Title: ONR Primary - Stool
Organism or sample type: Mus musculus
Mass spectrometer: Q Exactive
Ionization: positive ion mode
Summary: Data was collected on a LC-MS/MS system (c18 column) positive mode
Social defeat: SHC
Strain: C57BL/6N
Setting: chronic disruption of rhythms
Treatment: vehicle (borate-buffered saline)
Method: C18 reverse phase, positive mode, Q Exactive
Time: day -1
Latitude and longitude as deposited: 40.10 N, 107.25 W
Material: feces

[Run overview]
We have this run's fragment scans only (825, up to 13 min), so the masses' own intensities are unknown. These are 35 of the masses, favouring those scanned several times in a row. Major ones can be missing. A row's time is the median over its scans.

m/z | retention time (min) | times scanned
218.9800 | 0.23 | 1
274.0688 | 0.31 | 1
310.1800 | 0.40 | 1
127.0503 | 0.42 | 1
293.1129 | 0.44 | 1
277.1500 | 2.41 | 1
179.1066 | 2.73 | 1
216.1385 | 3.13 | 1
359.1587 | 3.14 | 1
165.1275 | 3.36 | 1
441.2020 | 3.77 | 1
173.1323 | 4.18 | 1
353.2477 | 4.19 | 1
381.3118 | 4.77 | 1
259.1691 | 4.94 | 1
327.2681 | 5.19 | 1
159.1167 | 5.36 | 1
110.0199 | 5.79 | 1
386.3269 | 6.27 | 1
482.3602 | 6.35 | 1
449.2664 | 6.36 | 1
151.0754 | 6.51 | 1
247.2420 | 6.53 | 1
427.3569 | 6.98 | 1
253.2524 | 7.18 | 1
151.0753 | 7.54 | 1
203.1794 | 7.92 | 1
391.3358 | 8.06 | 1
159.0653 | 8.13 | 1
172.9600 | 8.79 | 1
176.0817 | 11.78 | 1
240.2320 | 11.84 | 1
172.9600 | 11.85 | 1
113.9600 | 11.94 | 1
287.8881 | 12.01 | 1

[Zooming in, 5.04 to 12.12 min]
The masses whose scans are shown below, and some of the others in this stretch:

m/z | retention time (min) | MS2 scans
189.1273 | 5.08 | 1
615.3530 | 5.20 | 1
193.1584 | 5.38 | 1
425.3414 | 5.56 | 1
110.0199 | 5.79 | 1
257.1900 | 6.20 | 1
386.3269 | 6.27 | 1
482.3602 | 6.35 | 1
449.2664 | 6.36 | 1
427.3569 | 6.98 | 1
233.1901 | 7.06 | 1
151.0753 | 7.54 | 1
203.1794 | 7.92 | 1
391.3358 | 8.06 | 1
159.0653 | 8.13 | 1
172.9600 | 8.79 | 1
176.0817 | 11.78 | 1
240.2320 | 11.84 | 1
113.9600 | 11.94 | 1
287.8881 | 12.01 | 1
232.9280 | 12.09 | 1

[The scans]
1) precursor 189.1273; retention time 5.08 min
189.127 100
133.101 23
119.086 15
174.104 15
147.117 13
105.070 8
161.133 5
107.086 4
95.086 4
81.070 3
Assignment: The ion is C13H17O+. This scan alone may not settle the call.
Peak formulas, by exact mass: 81.070: C6H9+; 95.086: C7H11+; 105.070: C8H9+; 107.086: C8H11+; 119.086: C9H11+; 133.101: C10H13+; 147.117: C11H15+; 161.133: C12H17+; 174.104: C12H14O+•; 189.127: C13H17O+ (precursor)

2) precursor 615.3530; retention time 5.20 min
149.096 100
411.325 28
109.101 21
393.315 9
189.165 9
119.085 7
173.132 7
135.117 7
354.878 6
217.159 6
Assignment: Tentative composition C35H51O9+.
Peak formulas, by exact mass: 109.101: C8H13+; 119.085: C9H11+; 135.117: C10H15+; 149.096: C10H13O+; 173.132: C13H17+; 189.165: C14H21+; 217.159: C15H21O+; 393.315: C28H41O+; 411.325: C28H43O2+

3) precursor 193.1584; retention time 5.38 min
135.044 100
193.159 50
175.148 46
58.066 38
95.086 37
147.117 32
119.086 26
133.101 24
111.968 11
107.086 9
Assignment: Likely formula C13H20O ([M+H]+, ion C13H21O+).
Peak formulas, by exact mass: 95.086: C7H11+; 107.086: C8H11+; 119.086: C9H11+; 133.101: C10H13+; 147.117: C11H15+; 175.148: C13H19+; 193.159: C13H21O+ (precursor)

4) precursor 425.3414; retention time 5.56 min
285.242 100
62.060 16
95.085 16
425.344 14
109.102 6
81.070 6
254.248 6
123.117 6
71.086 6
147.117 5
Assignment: Tentative composition C29H45O2+. This scan alone may not settle the call. Much of the strong signal is not assigned to this ion.

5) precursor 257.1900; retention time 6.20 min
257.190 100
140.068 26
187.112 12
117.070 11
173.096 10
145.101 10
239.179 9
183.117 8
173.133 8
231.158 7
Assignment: The ion is C18H25O+.
Peak formulas, by exact mass: 117.070: C9H9+; 145.101: C11H13+; 173.096: C12H13O+; 173.133: C13H17+; 183.117: C14H15+; 187.112: C13H15O+; 239.179: C18H23+; 257.190: C18H25O+ (precursor)

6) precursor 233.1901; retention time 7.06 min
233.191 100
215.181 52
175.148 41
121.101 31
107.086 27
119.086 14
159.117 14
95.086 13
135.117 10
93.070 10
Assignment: The ion is C16H25O+.
Peak formulas, by exact mass: 93.070: C7H9+; 95.086: C7H11+; 107.086: C8H11+; 119.086: C9H11+; 121.101: C9H13+; 135.117: C10H15+; 159.117: C12H15+; 175.148: C13H19+; 233.191: C16H25O+ (precursor)

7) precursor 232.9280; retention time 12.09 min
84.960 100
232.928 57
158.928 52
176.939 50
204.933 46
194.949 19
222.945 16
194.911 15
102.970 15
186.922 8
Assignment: Likely inorganic or metal-containing ion.

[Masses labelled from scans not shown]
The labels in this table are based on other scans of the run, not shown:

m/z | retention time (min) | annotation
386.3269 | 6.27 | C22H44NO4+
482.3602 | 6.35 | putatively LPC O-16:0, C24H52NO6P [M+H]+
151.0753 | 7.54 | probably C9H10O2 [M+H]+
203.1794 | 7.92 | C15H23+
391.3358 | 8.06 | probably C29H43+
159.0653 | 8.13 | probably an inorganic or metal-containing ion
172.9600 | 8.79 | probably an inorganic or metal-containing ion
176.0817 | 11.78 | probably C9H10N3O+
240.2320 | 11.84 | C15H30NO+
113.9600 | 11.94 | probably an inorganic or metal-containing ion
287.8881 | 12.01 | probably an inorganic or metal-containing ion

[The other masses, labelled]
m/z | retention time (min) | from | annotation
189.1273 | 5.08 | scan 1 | probably C13H17O+
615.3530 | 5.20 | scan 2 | tentatively C35H51O9+
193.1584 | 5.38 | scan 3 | probably C13H20O [M+H]+
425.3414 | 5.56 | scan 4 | tentatively C29H45O2+ (the spectrum may be mixed)
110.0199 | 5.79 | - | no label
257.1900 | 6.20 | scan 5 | C18H25O+
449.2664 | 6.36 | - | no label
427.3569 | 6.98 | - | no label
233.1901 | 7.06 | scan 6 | C16H25O+
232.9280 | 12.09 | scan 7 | probably an inorganic or metal-containing ion